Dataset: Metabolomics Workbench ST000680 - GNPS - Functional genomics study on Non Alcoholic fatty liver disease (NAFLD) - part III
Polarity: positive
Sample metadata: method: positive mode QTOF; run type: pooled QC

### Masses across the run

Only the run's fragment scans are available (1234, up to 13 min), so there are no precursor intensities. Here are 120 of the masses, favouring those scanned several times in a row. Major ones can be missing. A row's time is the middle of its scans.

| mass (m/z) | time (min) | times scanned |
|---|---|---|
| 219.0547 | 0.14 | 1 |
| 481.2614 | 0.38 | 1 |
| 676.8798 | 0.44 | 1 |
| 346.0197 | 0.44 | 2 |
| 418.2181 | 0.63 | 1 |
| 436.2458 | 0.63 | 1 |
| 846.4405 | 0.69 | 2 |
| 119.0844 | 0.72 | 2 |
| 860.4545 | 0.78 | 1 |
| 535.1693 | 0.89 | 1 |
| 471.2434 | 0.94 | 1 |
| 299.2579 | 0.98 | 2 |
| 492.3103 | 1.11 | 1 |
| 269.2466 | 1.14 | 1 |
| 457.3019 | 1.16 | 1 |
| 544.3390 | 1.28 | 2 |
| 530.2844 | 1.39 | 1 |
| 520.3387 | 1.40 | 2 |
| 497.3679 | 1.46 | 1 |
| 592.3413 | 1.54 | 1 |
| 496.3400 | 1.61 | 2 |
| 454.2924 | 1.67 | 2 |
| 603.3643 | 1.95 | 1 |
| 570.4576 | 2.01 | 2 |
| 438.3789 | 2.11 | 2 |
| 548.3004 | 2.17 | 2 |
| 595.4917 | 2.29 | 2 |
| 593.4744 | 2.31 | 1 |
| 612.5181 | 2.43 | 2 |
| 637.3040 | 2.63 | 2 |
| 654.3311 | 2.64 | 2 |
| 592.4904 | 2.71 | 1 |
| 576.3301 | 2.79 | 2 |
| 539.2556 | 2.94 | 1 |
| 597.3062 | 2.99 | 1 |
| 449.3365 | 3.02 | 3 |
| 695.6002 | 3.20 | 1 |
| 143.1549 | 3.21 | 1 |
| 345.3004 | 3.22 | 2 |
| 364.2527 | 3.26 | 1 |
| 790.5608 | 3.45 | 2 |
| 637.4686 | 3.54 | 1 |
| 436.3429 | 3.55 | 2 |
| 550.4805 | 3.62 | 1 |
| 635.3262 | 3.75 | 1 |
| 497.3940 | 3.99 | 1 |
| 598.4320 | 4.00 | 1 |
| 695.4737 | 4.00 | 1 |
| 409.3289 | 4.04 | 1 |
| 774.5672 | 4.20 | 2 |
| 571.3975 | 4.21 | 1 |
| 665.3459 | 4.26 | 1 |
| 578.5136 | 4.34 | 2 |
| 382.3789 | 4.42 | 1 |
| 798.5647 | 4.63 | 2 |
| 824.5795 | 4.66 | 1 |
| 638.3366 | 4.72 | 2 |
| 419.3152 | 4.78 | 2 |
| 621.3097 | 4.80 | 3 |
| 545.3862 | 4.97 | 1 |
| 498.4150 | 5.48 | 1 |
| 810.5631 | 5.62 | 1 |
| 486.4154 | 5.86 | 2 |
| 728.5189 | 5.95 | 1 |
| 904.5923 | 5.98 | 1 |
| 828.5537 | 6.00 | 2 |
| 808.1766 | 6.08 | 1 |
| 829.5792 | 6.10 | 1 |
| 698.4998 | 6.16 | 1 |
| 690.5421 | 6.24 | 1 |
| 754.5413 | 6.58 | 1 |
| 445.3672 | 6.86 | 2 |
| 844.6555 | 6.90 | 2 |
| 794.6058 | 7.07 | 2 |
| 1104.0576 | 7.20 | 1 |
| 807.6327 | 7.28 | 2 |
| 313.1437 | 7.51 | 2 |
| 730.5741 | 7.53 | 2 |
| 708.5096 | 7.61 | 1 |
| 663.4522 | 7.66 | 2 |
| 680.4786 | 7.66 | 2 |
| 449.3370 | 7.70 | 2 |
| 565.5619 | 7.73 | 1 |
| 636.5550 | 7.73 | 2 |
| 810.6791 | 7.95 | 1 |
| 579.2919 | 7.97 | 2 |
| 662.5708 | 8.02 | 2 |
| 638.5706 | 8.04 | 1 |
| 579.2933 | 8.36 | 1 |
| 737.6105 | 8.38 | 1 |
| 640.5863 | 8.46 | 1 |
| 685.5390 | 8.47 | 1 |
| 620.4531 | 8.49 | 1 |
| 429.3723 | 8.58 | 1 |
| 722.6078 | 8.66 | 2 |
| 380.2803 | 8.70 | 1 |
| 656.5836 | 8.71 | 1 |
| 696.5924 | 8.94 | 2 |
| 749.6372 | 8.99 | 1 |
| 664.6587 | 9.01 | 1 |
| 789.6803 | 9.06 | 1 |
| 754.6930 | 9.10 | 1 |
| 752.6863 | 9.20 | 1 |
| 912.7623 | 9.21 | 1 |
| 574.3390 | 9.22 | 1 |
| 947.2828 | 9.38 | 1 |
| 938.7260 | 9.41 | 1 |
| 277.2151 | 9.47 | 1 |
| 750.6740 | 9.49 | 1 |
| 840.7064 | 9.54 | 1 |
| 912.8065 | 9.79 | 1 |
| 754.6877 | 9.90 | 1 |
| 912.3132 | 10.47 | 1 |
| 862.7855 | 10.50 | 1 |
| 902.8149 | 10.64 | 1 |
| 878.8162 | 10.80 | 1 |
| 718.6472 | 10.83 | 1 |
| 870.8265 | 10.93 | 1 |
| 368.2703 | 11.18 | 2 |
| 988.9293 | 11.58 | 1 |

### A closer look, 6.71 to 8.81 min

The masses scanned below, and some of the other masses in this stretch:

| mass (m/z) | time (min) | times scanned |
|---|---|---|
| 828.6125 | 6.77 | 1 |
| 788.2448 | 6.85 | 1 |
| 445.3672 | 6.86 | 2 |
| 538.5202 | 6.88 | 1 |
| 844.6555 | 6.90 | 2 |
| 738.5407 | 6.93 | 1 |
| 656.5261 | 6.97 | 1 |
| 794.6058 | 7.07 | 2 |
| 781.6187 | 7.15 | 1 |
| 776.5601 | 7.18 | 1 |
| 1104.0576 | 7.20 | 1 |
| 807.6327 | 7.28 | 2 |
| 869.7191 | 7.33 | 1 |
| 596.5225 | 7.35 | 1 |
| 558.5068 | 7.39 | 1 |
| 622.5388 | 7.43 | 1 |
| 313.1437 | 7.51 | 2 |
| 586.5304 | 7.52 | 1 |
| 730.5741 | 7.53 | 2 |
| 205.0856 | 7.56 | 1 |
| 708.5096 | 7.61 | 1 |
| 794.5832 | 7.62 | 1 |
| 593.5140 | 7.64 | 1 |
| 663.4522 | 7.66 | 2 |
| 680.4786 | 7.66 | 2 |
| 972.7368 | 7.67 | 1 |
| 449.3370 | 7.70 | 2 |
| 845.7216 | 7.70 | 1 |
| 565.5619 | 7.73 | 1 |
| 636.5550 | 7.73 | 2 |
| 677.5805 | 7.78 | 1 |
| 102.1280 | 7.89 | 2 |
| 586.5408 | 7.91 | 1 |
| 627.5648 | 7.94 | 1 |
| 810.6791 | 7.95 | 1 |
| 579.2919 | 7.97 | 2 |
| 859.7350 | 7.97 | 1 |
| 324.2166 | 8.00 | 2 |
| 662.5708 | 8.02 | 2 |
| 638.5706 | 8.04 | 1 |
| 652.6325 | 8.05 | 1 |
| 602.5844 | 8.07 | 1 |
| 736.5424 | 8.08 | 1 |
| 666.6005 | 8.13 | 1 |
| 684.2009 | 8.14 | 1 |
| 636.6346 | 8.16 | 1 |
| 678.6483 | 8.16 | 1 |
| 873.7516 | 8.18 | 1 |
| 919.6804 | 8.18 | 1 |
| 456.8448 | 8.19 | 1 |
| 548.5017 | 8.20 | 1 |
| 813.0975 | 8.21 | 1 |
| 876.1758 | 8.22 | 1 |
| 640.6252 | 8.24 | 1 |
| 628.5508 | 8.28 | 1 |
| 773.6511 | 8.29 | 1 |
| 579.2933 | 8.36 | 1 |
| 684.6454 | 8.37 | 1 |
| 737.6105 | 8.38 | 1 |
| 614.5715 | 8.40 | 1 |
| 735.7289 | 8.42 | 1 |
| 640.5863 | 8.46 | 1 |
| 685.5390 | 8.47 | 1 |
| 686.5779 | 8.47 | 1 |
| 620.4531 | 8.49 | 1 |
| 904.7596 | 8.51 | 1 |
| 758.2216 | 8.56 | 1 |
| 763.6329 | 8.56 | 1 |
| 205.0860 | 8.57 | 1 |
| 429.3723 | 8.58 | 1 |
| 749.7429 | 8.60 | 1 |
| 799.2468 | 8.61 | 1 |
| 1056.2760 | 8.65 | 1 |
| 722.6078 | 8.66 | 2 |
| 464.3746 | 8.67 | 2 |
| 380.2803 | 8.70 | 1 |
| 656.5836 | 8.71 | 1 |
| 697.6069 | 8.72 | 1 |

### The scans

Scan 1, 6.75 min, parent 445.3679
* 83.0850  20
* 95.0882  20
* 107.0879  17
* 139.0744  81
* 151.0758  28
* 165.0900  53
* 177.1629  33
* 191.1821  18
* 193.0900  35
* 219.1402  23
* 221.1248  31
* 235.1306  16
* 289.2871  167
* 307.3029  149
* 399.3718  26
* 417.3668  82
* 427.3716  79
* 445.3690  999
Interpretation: The ion is C29H49O3+. This scan alone may not settle the call.

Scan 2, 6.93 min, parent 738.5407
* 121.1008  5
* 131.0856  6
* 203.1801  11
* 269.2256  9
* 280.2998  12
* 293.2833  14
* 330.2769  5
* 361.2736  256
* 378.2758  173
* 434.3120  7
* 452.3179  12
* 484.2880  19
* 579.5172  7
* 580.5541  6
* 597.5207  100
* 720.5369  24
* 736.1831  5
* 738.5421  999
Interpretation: Likely formula C42H76NO7P ([M+H]+, ion C42H77NO7P+). Estimated probability 0.99. Class: Glycerophospholipids.
Peak assignments:
- 738.5421 = C42H77NO7P+ (precursor)
- 597.5207 = C40H69O3+
- 378.2758 = C19H41NO4P+
- 361.2736 = C23H37O3+
- 293.2833 = C20H37O+
- 280.2998 = C19H38N+
- 203.1801 = C15H23+

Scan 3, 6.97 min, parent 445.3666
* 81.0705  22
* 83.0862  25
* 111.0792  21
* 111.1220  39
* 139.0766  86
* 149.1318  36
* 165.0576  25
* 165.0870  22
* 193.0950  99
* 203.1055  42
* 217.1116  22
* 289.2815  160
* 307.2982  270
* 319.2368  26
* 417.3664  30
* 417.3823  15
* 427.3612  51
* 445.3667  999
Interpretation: The ion is C29H49O3+. This scan alone may not settle the call.

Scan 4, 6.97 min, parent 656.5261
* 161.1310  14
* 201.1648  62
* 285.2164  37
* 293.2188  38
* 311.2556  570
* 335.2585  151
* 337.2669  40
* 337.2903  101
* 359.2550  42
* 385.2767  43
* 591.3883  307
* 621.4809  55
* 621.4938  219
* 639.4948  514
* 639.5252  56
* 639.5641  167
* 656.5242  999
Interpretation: The ion is C41H70NO5+. This scan alone may not settle the call.

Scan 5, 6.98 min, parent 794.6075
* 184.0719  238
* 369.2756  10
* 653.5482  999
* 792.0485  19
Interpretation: Ion formula probably C46H85NO7P+. Estimated probability 0.85. Class: Glycerophospholipids.

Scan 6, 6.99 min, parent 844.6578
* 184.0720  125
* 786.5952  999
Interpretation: Ion formula probably C48H93NO8P+. The selected precursor is its M+2 isotope peak.

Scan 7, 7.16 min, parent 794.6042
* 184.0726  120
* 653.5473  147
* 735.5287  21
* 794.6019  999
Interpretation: Likely formula C46H84NO7P ([M+H]+, ion C46H85NO7P+). Estimated probability 0.84. Class: Glycerophospholipids.
Peak assignments:
- 794.6019 = C46H85NO7P+ (precursor)
- 735.5287 = C43H76O7P+ (C3H9N lost)
- 184.0726 = C5H15NO4P+

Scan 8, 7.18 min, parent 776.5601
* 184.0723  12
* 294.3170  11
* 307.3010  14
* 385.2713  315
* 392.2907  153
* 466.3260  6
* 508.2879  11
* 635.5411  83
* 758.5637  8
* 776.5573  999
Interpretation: A weak lead: PE O-40:7, C45H78NO7P, [M+H]+. Estimated probability 0.51.
Peak assignments:
- 776.5573 = C45H79NO7P+ (precursor)
- 635.5411 = C43H71O3+
- 392.2907 = C20H43NO4P+

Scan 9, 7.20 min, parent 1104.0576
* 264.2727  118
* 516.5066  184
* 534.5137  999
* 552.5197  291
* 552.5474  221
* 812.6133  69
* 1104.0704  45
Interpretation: Ion formula probably C70H139N2O6+. Another ion of the same compound would help confirm this. Much of the strong signal is not assigned to this ion.

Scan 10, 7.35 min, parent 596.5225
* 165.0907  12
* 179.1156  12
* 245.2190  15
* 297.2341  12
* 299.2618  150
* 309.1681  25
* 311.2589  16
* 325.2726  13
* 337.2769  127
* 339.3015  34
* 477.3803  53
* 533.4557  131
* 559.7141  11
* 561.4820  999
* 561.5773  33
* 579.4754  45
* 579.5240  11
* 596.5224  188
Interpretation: The ion is C36H70NO5+. This scan alone may not settle the call.

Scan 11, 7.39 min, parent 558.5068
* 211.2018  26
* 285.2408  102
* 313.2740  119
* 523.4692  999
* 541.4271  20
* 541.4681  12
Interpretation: Ion formula probably C33H68NO5+.
Peak assignments:
- 523.4692 = C33H63O4+ (H2O + NH3 lost)
- 313.2740 = C19H37O3+
- 285.2408 = C17H33O3+

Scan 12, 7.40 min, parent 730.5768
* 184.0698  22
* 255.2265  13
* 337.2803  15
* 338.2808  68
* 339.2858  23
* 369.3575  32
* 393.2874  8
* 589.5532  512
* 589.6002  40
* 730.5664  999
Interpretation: Likely the lipid LPE 36:2 (C41H80NO7P, [M+H]+). Estimated probability 0.75.
Peak assignments:
- 730.5664 = C41H81NO7P+ (precursor)
- 589.5532 = C39H73O3+
- 338.2808 = C17H41NO3P+

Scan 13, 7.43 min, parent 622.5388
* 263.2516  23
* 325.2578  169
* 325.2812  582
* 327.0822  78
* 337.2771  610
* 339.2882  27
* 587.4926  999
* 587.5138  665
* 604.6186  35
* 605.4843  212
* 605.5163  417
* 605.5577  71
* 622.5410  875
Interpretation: The ion is C38H72NO5+.

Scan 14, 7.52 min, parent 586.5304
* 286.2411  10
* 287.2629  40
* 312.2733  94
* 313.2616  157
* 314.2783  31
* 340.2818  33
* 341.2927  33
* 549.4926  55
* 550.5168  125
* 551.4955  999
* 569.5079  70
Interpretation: Ion formula probably C35H70NO5+. The selected precursor is its M+2 isotope peak.

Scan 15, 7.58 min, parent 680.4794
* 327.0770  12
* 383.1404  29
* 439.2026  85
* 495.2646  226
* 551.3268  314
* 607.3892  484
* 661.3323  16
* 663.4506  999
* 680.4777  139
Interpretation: Likely Tris(2,4-di-tert-butylphenyl)phosphate, CC(C)(C)c1ccc(OP(=O)(Oc2ccc(C(C)(C)C)cc2C(C)(C)C)Oc2ccc(C(C)(C)C)cc2C(C)(C)C)c(C(C)(C)C)c1 (C42H63O4P, [M+NH4]+). Estimated probability 0.73. Class: Organic phosphoric acids and derivatives.
Structure candidates for C42H63O4P [M+NH4]+, most likely first:
- Tris(2,4-di-tert-butylphenyl)phosphate, CC(C)(C)c1ccc(OP(=O)(Oc2ccc(C(C)(C)C)cc2C(C)(C)C)Oc2ccc(C(C)(C)C)cc2C(C)(C)C)c(C(C)(C)C)c1: 0.73
- tris(3,5-ditert-butylphenyl) phosphate, CC(C)(C)c1cc(OP(=O)(Oc2cc(C(C)(C)C)cc(C(C)(C)C)c2)Oc2cc(C(C)(C)C)cc(C(C)(C)C)c2)cc(C(C)(C)C)c1: 0.04
- not listed: 0.23
Peak assignments:
- 680.4777 = C42H67NO4P+ (precursor)
- 663.4506 = C42H64O4P+ (NH3 lost)
- 607.3892 = C38H56O4P+ (C4H11N lost)
- 551.3268 = C34H48O4P+
- 495.2646 = C30H40O4P+
- 439.2026 = C26H32O4P+

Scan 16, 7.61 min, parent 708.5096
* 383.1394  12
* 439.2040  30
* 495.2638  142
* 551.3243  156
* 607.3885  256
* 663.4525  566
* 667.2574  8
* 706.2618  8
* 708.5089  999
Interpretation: Precursor loses C2H7N to 663.4525. Candidate ion formulas, none certain: C46H66N3O3+ 0.15. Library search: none.

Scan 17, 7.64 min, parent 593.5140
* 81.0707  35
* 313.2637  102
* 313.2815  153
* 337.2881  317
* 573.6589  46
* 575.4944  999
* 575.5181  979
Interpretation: Ion formula probably C37H69O5+. Much of the strong signal is not assigned to this ion.

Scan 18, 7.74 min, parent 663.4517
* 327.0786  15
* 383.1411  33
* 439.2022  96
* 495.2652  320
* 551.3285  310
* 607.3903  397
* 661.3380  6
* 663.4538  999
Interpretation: Elutes with scan 15, and together they fit one molecule, C42H63O4P, as [M+NH4]+ there and [M+H]+ here. [M+H]+, C42H63O4P, CC(C)(C)c1ccc(OP(=O)(Oc2ccc(C(C)(C)C)cc2C(C)(C)C)Oc2ccc(C(C)(C)C)cc2C(C)(C)C)c(C(C)(C)C)c1, Tris(2,4-di-tert-butylphenyl)phosphate [level 2]. Belongs to Organic acids and derivatives / Organic phosphoric acids and derivatives.
Peak assignments:
- 663.4538 = C42H64O4P+ (precursor)
- 607.3903 = C38H56O4P+ (C4H8 lost)
- 551.3285 = C34H48O4P+
- 495.2652 = C30H40O4P+
- 439.2022 = C26H32O4P+
- 383.1411 = C22H24O4P+

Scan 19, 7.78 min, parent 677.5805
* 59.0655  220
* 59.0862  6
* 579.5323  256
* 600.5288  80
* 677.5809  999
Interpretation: Ion formula probably C41H77N2O5+. Another ion of the same compound would help confirm this.

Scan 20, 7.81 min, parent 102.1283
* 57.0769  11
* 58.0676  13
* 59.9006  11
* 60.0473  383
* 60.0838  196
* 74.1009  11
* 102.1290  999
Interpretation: Ion formula probably C6H16N+.

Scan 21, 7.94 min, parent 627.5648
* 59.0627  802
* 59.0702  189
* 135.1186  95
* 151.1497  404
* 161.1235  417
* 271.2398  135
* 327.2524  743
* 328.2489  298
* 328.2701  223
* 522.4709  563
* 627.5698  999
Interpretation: Ion formula probably C37H75N2O5+. Another ion of the same compound would help confirm this.

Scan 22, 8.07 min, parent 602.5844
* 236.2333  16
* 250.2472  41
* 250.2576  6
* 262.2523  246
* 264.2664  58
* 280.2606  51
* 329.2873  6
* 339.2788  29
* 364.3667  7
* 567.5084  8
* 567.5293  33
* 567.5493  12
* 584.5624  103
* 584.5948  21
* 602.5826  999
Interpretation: The ion is C40H76NO2+. This scan alone may not settle the call.

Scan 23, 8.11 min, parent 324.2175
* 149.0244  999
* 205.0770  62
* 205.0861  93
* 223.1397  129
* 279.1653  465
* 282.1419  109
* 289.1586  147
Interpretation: Ion formula probably C18H30NO4+. This scan alone may not settle the call.

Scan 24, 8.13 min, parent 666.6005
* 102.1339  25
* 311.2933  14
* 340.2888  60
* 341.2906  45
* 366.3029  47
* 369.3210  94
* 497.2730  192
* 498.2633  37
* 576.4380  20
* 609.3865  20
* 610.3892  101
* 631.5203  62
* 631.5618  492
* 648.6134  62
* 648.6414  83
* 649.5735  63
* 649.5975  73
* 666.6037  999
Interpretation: Likely formula C41H76O5 ([M+NH4]+, ion C41H80NO5+).

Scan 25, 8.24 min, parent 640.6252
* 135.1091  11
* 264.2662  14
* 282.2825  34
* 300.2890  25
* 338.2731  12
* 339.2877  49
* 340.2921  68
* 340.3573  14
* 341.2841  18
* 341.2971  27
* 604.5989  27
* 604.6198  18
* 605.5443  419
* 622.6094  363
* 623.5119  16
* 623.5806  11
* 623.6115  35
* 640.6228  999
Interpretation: The ion is C40H82NO4+.

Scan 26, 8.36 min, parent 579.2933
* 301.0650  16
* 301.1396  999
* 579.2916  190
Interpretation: Ion formula probably C32H44NaO8+. This scan alone may not settle the call. Estimated probability 0.88.
Peak assignments:
- 579.2916 = C32H44NaO8+ (precursor)
- 301.1396 = C16H22NaO4+

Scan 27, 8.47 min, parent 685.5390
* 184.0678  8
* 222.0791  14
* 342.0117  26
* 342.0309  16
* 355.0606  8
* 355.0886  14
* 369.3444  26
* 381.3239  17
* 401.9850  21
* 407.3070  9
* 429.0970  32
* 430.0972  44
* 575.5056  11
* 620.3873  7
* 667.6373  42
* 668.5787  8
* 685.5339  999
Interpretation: Ion formula probably C41H74NaO6+. Another ion of the same compound would help confirm this.

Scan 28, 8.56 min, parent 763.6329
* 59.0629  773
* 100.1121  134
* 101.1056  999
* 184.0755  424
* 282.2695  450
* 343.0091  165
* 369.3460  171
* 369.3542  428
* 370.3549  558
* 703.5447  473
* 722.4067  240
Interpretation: Ion formula probably C42H88N2O7P+.

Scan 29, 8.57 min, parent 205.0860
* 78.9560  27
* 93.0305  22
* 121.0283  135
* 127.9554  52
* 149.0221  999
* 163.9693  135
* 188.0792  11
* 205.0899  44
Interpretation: Ion formula probably C12H13O3+. This spectrum alone may not be enough to confirm it. Estimated probability 0.62.
Structure candidates for C12H14O4 [M+H-H2O]+, most likely first:
- Monobutyl phthalate, CCCCOC(=O)c1ccccc1C(=O)O: 0.43
- not listed: 0.57
Peak assignments:
- 149.0221 = C8H5O3+ (C4H8 lost)
- 121.0283 = C7H5O2+ (C5H8O lost)

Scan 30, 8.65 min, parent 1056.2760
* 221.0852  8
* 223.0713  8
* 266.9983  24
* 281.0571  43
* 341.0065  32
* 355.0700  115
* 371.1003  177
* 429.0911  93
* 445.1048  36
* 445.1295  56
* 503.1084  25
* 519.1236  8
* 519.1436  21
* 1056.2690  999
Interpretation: Reads as siloxane background ion. Estimated probability 0.95.

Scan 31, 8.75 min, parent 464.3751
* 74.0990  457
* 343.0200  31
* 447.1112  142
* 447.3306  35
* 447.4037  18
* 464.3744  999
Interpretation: Ion formula probably C28H50NO4+. This scan alone may not settle the call.

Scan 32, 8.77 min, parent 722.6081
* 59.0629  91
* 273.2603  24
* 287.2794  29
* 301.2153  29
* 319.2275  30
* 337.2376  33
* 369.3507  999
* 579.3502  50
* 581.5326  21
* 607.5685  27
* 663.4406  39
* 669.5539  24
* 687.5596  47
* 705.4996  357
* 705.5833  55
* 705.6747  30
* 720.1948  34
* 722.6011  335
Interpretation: Likely the lipid CE 20:4;O2 (C47H76O4, [M+NH4]+). This scan alone may not settle the call. Estimated probability 0.87.
Peak assignments:
- 722.6011 = C47H80NO4+ (precursor)
- 705.5833 = C47H77O4+ (NH3 lost)
- 369.3507 = C27H45+

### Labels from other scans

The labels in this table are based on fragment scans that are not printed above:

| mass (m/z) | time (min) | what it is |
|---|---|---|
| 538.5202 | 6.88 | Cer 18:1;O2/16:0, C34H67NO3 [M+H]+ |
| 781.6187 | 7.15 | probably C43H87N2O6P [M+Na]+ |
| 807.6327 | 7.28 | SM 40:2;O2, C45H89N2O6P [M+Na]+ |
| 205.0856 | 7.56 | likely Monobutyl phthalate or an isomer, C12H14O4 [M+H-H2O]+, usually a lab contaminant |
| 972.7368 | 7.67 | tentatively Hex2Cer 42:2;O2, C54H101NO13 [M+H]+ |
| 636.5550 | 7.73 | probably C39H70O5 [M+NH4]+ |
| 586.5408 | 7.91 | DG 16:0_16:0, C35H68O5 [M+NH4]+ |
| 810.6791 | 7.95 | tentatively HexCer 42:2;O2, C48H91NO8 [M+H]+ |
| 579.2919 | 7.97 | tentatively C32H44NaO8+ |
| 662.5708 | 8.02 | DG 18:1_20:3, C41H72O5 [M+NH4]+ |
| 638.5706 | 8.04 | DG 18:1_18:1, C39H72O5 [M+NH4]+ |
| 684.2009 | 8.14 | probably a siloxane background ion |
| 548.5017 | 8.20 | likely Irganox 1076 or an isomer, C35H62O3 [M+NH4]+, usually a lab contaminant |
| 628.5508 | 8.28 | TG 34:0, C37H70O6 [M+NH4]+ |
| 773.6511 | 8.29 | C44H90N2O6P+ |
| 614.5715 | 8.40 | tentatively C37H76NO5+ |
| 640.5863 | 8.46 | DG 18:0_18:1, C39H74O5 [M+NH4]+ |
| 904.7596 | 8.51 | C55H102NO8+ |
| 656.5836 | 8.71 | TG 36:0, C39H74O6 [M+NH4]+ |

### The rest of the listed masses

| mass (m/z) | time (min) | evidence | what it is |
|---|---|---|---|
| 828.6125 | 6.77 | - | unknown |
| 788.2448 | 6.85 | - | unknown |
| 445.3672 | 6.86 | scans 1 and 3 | probably C29H49O3+ |
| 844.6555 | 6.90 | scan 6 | perhaps an isotope peak of C48H93NO8P+ |
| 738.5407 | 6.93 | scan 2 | probably C42H76NO7P [M+H]+ |
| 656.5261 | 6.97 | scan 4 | probably C41H70NO5+ |
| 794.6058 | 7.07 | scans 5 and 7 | probably C46H84NO7P [M+H]+ |
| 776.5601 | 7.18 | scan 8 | tentatively PE O-40:7, C45H78NO7P [M+H]+ |
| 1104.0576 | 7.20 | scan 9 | tentatively C70H139N2O6+ (the spectrum may be mixed) |
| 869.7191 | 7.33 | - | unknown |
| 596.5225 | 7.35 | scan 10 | probably C36H70NO5+ |
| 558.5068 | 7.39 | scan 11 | tentatively C33H68NO5+ |
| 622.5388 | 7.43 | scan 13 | probably C38H72NO5+ |
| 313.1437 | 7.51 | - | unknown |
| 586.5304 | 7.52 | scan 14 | perhaps an isotope peak of C35H70NO5+ |
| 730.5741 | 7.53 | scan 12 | likely LPE 36:2, C41H80NO7P [M+H]+ |
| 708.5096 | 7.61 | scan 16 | unknown |
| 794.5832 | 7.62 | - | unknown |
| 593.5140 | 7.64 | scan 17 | tentatively C37H69O5+ (the spectrum may be mixed) |
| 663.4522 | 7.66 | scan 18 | putatively Tris(2,4-di-tert-butylphenyl)phosphate, C42H63O4P [M+H]+, usually a lab contaminant |
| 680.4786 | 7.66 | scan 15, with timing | probably [M+NH4]+ of the molecule that gives 663.4522 (putatively Tris(2,4-di-tert-butylphenyl)phosphate), usually a lab contaminant |
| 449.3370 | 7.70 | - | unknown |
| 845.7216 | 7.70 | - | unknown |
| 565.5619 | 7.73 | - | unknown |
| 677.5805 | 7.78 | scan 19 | tentatively C41H77N2O5+ |
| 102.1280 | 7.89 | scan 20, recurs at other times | tentatively C6H16N+ (perhaps background, or a peak's tail) |
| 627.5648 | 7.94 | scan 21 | tentatively C37H75N2O5+ |
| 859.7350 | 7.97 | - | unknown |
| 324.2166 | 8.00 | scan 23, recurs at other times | tentatively C18H30NO4+ (perhaps background, or a peak's tail) |
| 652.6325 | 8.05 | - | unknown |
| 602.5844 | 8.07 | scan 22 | probably C40H76NO2+ |
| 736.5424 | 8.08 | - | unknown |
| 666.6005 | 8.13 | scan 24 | probably C41H76O5 [M+NH4]+ |
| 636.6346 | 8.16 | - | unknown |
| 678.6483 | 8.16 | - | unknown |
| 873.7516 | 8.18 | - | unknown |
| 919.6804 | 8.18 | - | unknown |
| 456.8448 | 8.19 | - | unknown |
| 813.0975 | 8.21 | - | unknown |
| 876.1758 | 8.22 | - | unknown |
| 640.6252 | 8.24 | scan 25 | probably C40H82NO4+ |
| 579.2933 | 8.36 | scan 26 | tentatively C32H44NaO8+ |
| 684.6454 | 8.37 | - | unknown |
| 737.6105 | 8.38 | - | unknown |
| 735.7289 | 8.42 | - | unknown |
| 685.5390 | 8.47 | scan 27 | tentatively C41H74NaO6+ |
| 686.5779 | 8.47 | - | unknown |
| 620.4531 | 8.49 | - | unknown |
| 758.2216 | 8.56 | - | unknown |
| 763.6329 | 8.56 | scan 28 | tentatively C42H88N2O7P+ |
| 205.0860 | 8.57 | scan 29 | tentatively C12H13O3+ |
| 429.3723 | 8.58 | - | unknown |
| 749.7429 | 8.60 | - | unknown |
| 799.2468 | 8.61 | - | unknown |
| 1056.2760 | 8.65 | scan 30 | probably a siloxane background ion |
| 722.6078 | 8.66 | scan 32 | likely CE 20:4;O2, C47H76O4 [M+NH4]+ |
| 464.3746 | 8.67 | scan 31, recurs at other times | tentatively C28H50NO4+ (perhaps background, or a peak's tail) |
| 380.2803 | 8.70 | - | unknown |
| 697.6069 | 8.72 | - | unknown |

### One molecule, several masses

- At 7.66 min, 2 masses probably come from one molecule, putatively Tris(2,4-di-tert-butylphenyl)phosphate (C42H63O4P), usually a lab contaminant: 663.4522 [M+H]+ and 680.4786 [M+NH4]+.